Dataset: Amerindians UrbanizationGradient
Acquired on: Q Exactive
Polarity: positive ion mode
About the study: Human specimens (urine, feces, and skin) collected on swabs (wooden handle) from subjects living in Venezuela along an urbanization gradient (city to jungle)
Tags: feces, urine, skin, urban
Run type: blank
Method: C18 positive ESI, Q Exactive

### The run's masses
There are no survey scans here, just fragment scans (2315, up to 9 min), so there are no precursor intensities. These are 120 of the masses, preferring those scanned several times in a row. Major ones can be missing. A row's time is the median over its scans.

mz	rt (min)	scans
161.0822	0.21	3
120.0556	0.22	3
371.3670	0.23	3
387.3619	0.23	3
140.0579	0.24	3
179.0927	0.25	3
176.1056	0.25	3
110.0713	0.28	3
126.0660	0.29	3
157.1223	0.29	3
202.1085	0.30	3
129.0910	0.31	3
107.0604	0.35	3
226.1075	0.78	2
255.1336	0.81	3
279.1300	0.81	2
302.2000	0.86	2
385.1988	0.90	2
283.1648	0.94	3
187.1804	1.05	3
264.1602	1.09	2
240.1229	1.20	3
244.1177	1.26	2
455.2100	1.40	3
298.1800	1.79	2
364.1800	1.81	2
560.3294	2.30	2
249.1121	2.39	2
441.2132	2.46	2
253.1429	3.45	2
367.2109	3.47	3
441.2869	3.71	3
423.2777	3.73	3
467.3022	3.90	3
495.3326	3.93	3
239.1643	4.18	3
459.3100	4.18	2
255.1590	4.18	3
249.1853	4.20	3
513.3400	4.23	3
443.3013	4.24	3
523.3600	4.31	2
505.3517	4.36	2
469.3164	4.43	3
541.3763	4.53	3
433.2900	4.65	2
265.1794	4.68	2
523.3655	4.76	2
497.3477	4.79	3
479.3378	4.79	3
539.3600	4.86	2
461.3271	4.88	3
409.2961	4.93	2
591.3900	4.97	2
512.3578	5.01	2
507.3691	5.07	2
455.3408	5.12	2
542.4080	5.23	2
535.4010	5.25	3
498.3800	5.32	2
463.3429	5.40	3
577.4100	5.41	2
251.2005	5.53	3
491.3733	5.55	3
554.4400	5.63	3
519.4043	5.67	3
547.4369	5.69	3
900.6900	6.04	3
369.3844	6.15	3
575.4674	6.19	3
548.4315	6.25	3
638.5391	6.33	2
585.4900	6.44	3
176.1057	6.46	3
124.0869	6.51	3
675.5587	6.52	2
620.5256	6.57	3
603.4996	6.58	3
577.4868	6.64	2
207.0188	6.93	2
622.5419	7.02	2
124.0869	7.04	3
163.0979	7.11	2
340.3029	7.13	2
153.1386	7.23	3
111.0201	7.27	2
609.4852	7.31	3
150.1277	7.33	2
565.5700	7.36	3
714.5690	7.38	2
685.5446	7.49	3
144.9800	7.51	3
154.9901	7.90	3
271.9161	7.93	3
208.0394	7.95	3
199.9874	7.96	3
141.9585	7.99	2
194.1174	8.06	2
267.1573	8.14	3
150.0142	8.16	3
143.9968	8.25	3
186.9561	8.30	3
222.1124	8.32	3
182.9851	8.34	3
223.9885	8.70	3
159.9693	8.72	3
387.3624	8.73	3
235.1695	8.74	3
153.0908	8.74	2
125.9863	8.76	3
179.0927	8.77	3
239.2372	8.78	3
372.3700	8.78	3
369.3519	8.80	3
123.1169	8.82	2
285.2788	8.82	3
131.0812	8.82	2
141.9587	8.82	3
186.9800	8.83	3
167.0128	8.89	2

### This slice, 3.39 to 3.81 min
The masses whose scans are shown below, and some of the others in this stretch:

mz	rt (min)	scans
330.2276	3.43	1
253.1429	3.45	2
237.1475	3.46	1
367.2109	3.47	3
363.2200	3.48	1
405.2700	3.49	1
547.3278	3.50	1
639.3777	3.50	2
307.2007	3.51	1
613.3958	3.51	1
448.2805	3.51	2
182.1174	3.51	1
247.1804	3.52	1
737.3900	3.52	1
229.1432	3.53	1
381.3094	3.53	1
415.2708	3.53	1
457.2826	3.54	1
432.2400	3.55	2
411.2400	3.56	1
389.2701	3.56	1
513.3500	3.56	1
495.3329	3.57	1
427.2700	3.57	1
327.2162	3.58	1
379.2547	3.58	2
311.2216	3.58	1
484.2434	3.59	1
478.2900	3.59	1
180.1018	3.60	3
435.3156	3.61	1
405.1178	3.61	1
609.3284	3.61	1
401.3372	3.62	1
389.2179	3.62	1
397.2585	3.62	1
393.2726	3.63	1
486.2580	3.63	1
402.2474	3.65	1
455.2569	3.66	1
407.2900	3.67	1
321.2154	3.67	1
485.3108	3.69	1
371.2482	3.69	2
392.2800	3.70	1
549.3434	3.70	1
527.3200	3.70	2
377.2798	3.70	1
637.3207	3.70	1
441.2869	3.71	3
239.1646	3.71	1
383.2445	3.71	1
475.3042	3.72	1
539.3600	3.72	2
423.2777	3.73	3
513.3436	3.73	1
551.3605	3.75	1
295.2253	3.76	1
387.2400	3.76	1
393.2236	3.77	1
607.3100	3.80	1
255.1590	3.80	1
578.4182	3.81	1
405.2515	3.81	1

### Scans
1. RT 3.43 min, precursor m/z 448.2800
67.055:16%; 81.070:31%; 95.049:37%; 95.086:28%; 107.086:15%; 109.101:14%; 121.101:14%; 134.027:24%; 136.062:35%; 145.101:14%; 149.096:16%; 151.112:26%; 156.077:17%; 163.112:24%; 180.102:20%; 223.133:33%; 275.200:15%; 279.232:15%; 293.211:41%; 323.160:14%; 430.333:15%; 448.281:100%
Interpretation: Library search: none. Formula: undetermined. By mass alone: 145.101 C11H13+, 109.101 C8H13+, 107.086 C8H11+, 95.086 C7H11+, 81.070 C6H9+, 67.055 C5H7+.

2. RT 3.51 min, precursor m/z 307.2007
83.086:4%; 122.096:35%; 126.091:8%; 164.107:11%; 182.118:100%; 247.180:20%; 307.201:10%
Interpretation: Tentative composition C17H27N2O3+.
Assigned peaks: 307.201: precursor; 247.180: C15H23N2O+; 182.118: C10H16NO2+; 164.107: C10H14NO+; 126.091: C7H12NO+; 122.096: C8H12N+; 83.086: C6H11+

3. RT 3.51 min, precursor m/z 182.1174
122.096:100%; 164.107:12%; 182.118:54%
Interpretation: Composition C10H16NO2+; not identified further.
Assigned peaks: 182.118: precursor; 164.107: C10H14NO+; 122.096: C8H12N+

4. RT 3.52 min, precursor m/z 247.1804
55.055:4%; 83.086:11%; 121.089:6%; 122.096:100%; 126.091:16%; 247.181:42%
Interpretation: Composition C15H23N2O+; not identified further.
Assigned peaks: 247.181: precursor; 126.091: C7H12NO+; 122.096: C8H12N+; 83.086: C6H11+; 55.055: C4H7+

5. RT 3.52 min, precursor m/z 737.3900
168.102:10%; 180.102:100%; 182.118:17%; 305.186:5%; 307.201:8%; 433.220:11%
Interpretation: Tentative composition C43H53N4O7+.
Assigned peaks: 433.220: C24H33O7+; 307.201: C17H27N2O3+; 305.186: C17H25N2O3+; 182.118: C10H16NO2+; 180.102: C10H14NO2+; 168.102: C9H14NO2+

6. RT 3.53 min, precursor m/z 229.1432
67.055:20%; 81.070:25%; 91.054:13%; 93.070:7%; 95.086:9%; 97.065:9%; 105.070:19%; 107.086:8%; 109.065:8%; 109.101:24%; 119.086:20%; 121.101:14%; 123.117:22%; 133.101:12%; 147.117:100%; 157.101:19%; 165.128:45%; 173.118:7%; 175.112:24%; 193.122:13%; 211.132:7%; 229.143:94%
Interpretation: [M+H]+ of C12H20O4. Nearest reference: FA 12:2;O2; the fit is partial.
Assigned peaks: 229.143: precursor; 193.122: C12H17O2+; 175.112: C12H15O+; 165.128: C11H17O+; 157.101: C12H13+; 147.117: C11H15+; 123.117: C9H15+; 119.086: C9H11+; 109.101: C8H13+; 109.065: C7H9O+; 107.086: C8H11+; 105.070: C8H9+; 97.065: C6H9O+; 95.086: C7H11+; 93.070: C7H9+; 91.054: C7H7+; 81.070: C6H9+; 67.055: C5H7+

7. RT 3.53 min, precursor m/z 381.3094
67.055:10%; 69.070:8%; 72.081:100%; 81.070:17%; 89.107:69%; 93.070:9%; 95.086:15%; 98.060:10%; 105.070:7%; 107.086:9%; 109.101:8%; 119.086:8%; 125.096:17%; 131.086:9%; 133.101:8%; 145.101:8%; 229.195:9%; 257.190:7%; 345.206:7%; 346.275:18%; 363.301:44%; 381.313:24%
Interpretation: C22H41N2O3+; most likely C22H40N2O3 as [M+H]+. No structure assigned.
Candidates for C22H40N2O3 [M+H]+, with the chance of each: CCCCCC(O)C=CC1CCC(=O)C1CCCCC(=O)NCCCCN (in silico) (11%); none of these (89%)
Assigned peaks: 381.313: precursor; 363.301: C22H39N2O2+; 346.275: C22H36NO2+; 145.101: C11H13+; 131.086: C10H11+; 125.096: C8H13O+; 119.086: C9H11+; 109.101: C8H13+; 107.086: C8H11+; 105.070: C8H9+; 98.060: C5H8NO+; 95.086: C7H11+; 93.070: C7H9+; 89.107: C4H13N2+; 81.070: C6H9+; 72.081: C4H10N+; 69.070: C5H9+; 67.055: C5H7+

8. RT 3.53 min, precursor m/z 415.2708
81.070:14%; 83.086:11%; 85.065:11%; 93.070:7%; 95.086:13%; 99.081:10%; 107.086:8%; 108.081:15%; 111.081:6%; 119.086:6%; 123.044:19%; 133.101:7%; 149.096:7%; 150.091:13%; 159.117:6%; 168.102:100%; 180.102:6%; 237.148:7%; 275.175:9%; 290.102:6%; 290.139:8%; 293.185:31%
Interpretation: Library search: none. Formula candidates: C23H35N4O3+, score 0.08. By mass alone: 159.117 C12H15+, 119.086 C9H11+, 108.081 C7H10N+, 107.086 C8H11+, 95.086 C7H11+, 93.070 C7H9+, 83.086 C6H11+, 81.070 C6H9+.

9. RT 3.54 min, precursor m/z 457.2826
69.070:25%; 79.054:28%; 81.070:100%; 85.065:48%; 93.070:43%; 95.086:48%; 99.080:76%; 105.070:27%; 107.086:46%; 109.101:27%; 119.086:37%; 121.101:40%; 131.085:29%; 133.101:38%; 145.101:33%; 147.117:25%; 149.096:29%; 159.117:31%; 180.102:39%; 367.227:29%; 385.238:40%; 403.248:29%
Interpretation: Appears at about the same time as scan 6, and together they fit one molecule, C12H20O4, as [M+H]+ there and [2M+H]+ here. From this scan alone: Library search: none. Formula: undetermined. By mass alone: 159.117 C12H15+, 147.117 C11H15+, 145.101 C11H13+, 131.085 C10H11+, 119.086 C9H11+, 109.101 C8H13+, 107.086 C8H11+, 105.070 C8H9+, 95.086 C7H11+, 93.070 C7H9+, 81.070 C6H9+, 79.054 C6H7+, 69.070 C5H9+.

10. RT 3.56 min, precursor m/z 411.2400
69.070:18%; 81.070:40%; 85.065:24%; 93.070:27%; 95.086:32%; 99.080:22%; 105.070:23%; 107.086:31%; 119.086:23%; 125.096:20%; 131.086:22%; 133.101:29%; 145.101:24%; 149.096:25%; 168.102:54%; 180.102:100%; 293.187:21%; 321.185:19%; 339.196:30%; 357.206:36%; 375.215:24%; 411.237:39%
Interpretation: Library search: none. Formula candidates: C23H31N4O3+, score 0.12. By mass alone: 145.101 C11H13+, 131.086 C10H11+, 119.086 C9H11+, 107.086 C8H11+, 105.070 C8H9+, 95.086 C7H11+, 93.070 C7H9+, 81.070 C6H9+, 69.070 C5H9+.

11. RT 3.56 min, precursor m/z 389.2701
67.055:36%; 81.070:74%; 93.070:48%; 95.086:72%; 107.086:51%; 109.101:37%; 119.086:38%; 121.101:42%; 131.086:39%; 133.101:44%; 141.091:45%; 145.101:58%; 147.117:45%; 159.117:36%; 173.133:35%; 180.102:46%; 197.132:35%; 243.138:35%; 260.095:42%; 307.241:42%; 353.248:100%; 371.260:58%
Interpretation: Composition C24H37O4+; not identified further.
Assigned peaks: 371.260: C24H35O3+; 353.248: C24H33O2+; 307.241: C23H31+; 243.138: C16H19O2+; 197.132: C15H17+; 173.133: C13H17+; 159.117: C12H15+; 147.117: C11H15+; 145.101: C11H13+; 141.091: C8H13O2+; 131.086: C10H11+; 119.086: C9H11+; 109.101: C8H13+; 107.086: C8H11+; 95.086: C7H11+; 93.070: C7H9+; 81.070: C6H9+; 67.055: C5H7+

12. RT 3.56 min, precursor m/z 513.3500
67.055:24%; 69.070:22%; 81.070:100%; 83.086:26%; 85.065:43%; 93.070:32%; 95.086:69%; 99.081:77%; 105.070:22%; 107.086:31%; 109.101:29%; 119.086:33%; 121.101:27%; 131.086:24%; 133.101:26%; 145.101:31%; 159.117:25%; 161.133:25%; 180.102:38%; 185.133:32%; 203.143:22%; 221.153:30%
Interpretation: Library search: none. Formula: undetermined. By mass alone: 161.133 C12H17+, 159.117 C12H15+, 145.101 C11H13+, 131.086 C10H11+, 119.086 C9H11+, 109.101 C8H13+, 107.086 C8H11+, 105.070 C8H9+, 95.086 C7H11+, 93.070 C7H9+, 83.086 C6H11+, 81.070 C6H9+, 69.070 C5H9+, 67.055 C5H7+.

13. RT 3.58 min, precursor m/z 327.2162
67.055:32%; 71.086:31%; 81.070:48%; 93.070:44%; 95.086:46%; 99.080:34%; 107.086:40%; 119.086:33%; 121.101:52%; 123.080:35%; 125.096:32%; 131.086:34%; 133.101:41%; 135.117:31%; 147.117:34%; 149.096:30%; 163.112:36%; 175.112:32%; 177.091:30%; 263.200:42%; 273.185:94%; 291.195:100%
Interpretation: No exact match. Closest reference: FA 18:2;O3 ([M+H-H2O]+ 311.2217), shifted by +15.9949 (+O). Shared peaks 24, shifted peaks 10. Ion formula C18H31O5+. The formula is firmer than the structure.
Assigned peaks: 291.195: C18H27O3+; 273.185: C18H25O2+; 175.112: C12H15O+; 163.112: C11H15O+; 149.096: C10H13O+; 147.117: C11H15+; 135.117: C10H15+; 131.086: C10H11+; 125.096: C8H13O+; 123.080: C8H11O+; 119.086: C9H11+; 107.086: C8H11+; 99.080: C6H11O+; 95.086: C7H11+; 93.070: C7H9+; 81.070: C6H9+; 67.055: C5H7+

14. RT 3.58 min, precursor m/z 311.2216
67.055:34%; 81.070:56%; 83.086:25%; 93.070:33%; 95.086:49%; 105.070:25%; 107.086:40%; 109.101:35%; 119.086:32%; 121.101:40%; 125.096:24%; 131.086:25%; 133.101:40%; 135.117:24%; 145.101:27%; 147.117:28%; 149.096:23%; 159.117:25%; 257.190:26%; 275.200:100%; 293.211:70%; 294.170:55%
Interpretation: Composition C18H31O4+; not identified further. Likely class: Fatty Acyls.
Assigned peaks: 293.211: C18H29O3+; 275.200: C18H27O2+; 257.190: C18H25O+; 159.117: C12H15+; 149.096: C10H13O+; 147.117: C11H15+; 145.101: C11H13+; 135.117: C10H15+; 131.086: C10H11+; 125.096: C8H13O+; 119.086: C9H11+; 109.101: C8H13+; 107.086: C8H11+; 105.070: C8H9+; 95.086: C7H11+; 93.070: C7H9+; 83.086: C6H11+; 81.070: C6H9+; 67.055: C5H7+

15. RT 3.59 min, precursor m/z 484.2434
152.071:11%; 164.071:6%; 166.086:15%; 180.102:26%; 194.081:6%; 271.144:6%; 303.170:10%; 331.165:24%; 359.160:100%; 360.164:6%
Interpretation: C26H34N3O6+; most likely C26H33N3O6 as [M+H]+. No structure assigned.
Assigned peaks: 359.160: C19H23N2O5+; 331.165: C18H23N2O4+; 303.170: C17H23N2O3+; 271.144: C16H19N2O2+; 194.081: C10H12NO3+; 180.102: C10H14NO2+; 166.086: C9H12NO2+; 164.071: C9H10NO2+; 152.071: C8H10NO2+

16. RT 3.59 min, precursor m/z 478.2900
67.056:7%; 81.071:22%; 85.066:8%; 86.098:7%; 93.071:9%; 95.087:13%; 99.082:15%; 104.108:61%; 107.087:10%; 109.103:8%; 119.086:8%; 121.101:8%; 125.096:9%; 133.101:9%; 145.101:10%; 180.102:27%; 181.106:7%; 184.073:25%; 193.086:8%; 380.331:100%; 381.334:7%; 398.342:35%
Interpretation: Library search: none. Formula: undetermined. By mass alone: 145.101 C11H13+, 119.086 C9H11+.

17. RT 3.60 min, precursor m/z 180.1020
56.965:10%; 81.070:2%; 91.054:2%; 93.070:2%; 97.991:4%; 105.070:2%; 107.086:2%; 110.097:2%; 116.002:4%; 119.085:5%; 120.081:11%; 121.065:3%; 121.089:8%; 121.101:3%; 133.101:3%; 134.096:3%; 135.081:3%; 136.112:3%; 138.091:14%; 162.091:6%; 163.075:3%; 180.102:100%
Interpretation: Composition C10H14NO2+; not identified further. May be an in-source fragment.
Assigned peaks: 180.102: precursor; 163.075: C10H11O2+; 162.091: C10H12NO+; 138.091: C8H12NO+; 136.112: C9H14N+; 135.081: C9H11O+; 134.096: C9H12N+; 121.065: C8H9O+; 120.081: C8H10N+; 119.085: C9H11+; 110.097: C7H12N+; 107.086: C8H11+; 105.070: C8H9+; 93.070: C7H9+; 91.054: C7H7+; 81.070: C6H9+

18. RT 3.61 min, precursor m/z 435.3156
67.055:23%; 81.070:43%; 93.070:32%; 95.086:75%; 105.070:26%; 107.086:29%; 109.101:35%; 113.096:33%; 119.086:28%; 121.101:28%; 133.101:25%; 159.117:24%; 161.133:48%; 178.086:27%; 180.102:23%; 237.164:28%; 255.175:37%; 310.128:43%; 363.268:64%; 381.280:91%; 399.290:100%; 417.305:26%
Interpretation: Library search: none. Formula: undetermined. Mass differences fit H2O to 417.305. By mass alone: 161.133 C12H17+, 159.117 C12H15+, 119.086 C9H11+, 109.101 C8H13+, 107.086 C8H11+, 105.070 C8H9+, 95.086 C7H11+, 93.070 C7H9+, 81.070 C6H9+, 67.055 C5H7+.

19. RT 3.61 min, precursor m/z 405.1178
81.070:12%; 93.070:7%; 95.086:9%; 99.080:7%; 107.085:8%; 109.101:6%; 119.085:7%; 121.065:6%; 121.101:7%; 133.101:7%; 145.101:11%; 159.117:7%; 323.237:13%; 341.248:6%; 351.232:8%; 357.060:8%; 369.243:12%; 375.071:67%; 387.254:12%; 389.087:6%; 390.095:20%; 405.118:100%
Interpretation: C20H21O9+; most likely C20H20O9 as [M+H]+. No structure assigned.
Assigned peaks: 405.118: precursor; 390.095: C19H18O9+•; 389.087: C19H17O9+; 375.071: C18H15O9+; 357.060: C18H13O8+; 159.117: C12H15+; 145.101: C11H13+; 121.065: C8H9O+; 119.085: C9H11+; 109.101: C8H13+; 107.085: C8H11+; 99.080: C6H11O+; 95.086: C7H11+; 93.070: C7H9+; 81.070: C6H9+

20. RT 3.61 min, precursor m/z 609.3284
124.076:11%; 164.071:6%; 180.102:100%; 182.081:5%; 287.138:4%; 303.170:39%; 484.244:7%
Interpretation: C33H45N4O7+; most likely C33H44N4O7 as [M+H]+. No structure assigned.
Assigned peaks: 484.244: C26H34N3O6+; 303.170: C17H23N2O3+; 287.138: C16H19N2O3+; 182.081: C9H12NO3+; 180.102: C10H14NO2+; 164.071: C9H10NO2+; 124.076: C7H10NO+

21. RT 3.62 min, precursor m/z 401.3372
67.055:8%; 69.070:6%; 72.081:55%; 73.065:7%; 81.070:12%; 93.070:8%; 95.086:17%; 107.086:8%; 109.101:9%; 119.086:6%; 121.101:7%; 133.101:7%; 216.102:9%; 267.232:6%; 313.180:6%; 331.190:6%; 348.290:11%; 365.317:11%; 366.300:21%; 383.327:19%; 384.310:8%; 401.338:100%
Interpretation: C22H45N2O4+; most likely C22H44N2O4 as [M+H]+. No structure assigned.
Assigned peaks: 401.338: precursor; 384.310: C22H42NO4+; 383.327: C22H43N2O3+; 366.300: C22H40NO3+; 365.317: C22H41N2O2+; 348.290: C22H38NO2+; 267.232: C17H31O2+; 119.086: C9H11+; 109.101: C8H13+; 107.086: C8H11+; 95.086: C7H11+; 93.070: C7H9+; 81.070: C6H9+; 73.065: C4H9O+; 72.081: C4H10N+; 69.070: C5H9+; 67.055: C5H7+

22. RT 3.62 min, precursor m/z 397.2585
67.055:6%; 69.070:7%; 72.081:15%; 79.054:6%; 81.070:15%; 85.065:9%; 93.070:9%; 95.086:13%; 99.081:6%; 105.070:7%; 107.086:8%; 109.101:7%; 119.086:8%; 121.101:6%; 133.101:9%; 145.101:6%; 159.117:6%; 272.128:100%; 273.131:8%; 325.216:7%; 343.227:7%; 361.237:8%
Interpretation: Tentative composition C20H38NaO6+. Another ion of the same compound would help confirm this. Some main peaks are unassigned, so the spectrum may be mixed.

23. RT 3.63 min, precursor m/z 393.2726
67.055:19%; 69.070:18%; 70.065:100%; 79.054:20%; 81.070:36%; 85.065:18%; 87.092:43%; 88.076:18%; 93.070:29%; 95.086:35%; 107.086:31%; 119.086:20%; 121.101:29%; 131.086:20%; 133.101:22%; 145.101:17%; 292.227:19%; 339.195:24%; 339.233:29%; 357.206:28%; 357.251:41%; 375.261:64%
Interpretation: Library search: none. Formula candidates: C17H37N4O6+, score 0.24. Mass differences fit H2O to 375.261, 2 H2O to 357.251. By mass alone: 145.101 C11H13+, 131.086 C10H11+, 119.086 C9H11+, 107.086 C8H11+, 95.086 C7H11+, 93.070 C7H9+, 88.076 C4H10NO+, 87.092 C4H11N2+, 81.070 C6H9+, 79.054 C6H7+, 70.065 C4H8N+, 69.070 C5H9+, 67.055 C5H7+. Often a marker: 70.065 (proline immonium); isomers are possible.

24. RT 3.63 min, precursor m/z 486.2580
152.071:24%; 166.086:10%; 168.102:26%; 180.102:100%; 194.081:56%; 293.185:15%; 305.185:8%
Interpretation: C26H36N3O6+; most likely C26H35N3O6 as [M+H]+. No structure assigned.
Candidates for C26H35N3O6 [M+H]+, with the chance of each: CCC1C(=O)NC(Cc2[nH]c(Cc3[nH]c(C=O)c(C)c3CCC(=O)O)c(CCC(=O)O)c2C)C1C (in silico) (12%); none of these (88%)
Assigned peaks: 305.185: C17H25N2O3+; 293.185: C16H25N2O3+; 194.081: C10H12NO3+; 180.102: C10H14NO2+; 168.102: C9H14NO2+; 166.086: C9H12NO2+; 152.071: C8H10NO2+

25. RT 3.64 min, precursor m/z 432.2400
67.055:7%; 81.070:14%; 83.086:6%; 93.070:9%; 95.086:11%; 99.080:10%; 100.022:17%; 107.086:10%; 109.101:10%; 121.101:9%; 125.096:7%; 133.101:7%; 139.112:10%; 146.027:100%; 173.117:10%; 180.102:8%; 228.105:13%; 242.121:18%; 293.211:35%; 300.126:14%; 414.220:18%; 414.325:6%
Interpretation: Tentative composition C21H38NO6S+. A better scan would help confirm this.
Assigned peaks: 300.126: C14H22NO4S+; 293.211: C18H29O3+; 242.121: C12H20NO2S+; 228.105: C11H18NO2S+; 180.102: C10H14NO2+; 173.117: C9H17O3+; 146.027: C5H8NO2S+; 139.112: C9H15O+; 125.096: C8H13O+; 109.101: C8H13+; 107.086: C8H11+; 100.022: C4H6NS+; 99.080: C6H11O+; 95.086: C7H11+; 93.070: C7H9+; 83.086: C6H11+; 81.070: C6H9+

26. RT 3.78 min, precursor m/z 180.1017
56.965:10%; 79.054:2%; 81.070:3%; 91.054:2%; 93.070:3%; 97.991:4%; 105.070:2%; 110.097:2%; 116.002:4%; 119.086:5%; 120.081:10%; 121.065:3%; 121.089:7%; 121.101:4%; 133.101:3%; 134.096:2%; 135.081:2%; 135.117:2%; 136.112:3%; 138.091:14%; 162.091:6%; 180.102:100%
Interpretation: Composition C10H14NO2+; not identified further.
Assigned peaks: 180.102: precursor; 162.091: C10H12NO+; 138.091: C8H12NO+; 136.112: C9H14N+; 135.081: C9H11O+; 134.096: C9H12N+; 121.065: C8H9O+; 120.081: C8H10N+; 119.086: C9H11+; 110.097: C7H12N+; 105.070: C8H9+; 93.070: C7H9+; 91.054: C7H7+; 81.070: C6H9+; 79.054: C6H7+

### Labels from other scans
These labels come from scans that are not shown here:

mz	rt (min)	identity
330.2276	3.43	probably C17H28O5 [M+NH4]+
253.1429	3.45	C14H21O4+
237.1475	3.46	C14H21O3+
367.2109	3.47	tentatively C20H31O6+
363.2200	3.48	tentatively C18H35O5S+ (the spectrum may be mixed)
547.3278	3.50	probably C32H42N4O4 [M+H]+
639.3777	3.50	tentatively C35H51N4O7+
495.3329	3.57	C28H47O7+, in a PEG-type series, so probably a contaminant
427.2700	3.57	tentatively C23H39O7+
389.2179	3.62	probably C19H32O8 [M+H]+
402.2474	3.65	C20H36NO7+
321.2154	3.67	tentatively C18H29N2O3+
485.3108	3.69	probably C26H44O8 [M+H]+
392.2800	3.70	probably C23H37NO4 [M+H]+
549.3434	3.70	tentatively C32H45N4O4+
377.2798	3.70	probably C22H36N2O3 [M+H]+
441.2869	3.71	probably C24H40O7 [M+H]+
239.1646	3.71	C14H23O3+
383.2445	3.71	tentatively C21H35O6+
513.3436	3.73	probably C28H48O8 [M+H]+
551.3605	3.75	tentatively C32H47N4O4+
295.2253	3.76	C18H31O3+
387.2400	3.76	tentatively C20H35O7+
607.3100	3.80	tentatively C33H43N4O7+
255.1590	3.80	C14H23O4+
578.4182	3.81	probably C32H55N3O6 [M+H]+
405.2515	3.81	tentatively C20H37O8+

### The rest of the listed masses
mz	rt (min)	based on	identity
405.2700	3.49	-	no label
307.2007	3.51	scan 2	tentatively C17H27N2O3+
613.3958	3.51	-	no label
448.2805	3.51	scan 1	no label
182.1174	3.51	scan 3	C10H16NO2+
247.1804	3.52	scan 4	C15H23N2O+
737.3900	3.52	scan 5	tentatively C43H53N4O7+
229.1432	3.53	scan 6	tentatively FA 12:2;O2 or an isomer, C12H20O4 [M+H]+
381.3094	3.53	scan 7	probably C22H40N2O3 [M+H]+
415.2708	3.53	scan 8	no label
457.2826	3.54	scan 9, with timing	probably [2M+H]+ of the molecule that gives 229.1432 (tentatively FA 12:2;O2 or an isomer)
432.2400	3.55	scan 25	tentatively C21H38NO6S+
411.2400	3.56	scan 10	no label
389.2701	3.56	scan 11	C24H37O4+
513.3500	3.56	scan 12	no label
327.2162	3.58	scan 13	C18H31O5+
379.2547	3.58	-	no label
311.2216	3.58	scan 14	C18H31O4+
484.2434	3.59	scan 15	probably C26H33N3O6 [M+H]+
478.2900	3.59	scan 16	no label
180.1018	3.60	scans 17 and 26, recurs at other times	C10H14NO2+ (perhaps background, or a peak's tail)
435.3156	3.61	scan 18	no label
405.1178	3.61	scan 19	probably C20H20O9 [M+H]+
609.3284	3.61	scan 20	probably C33H44N4O7 [M+H]+
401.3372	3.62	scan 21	probably C22H44N2O4 [M+H]+
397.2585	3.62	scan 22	tentatively C20H38NaO6+ (the spectrum may be mixed)
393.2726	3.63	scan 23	no label
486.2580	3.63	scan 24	probably C26H35N3O6 [M+H]+
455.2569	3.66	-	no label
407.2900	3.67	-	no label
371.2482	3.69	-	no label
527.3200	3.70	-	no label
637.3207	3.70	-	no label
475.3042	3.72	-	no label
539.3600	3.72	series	probably a PEG-type polymer or detergent, one of a series with steps of C2H4O
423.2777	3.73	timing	probably [M+H-H2O]+ of the molecule that gives 441.2869 (C24H40O7)
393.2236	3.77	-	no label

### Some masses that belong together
- At 3.53 min, 2 masses probably come from one molecule, tentatively FA 12:2;O2 or an isomer (C12H20O4): 229.1432 [M+H]+ and 457.2826 [2M+H]+.
- At 3.71 min, 2 masses probably come from one molecule, C24H40O7: 441.2869 [M+H]+ and 423.2777 [M+H-H2O]+.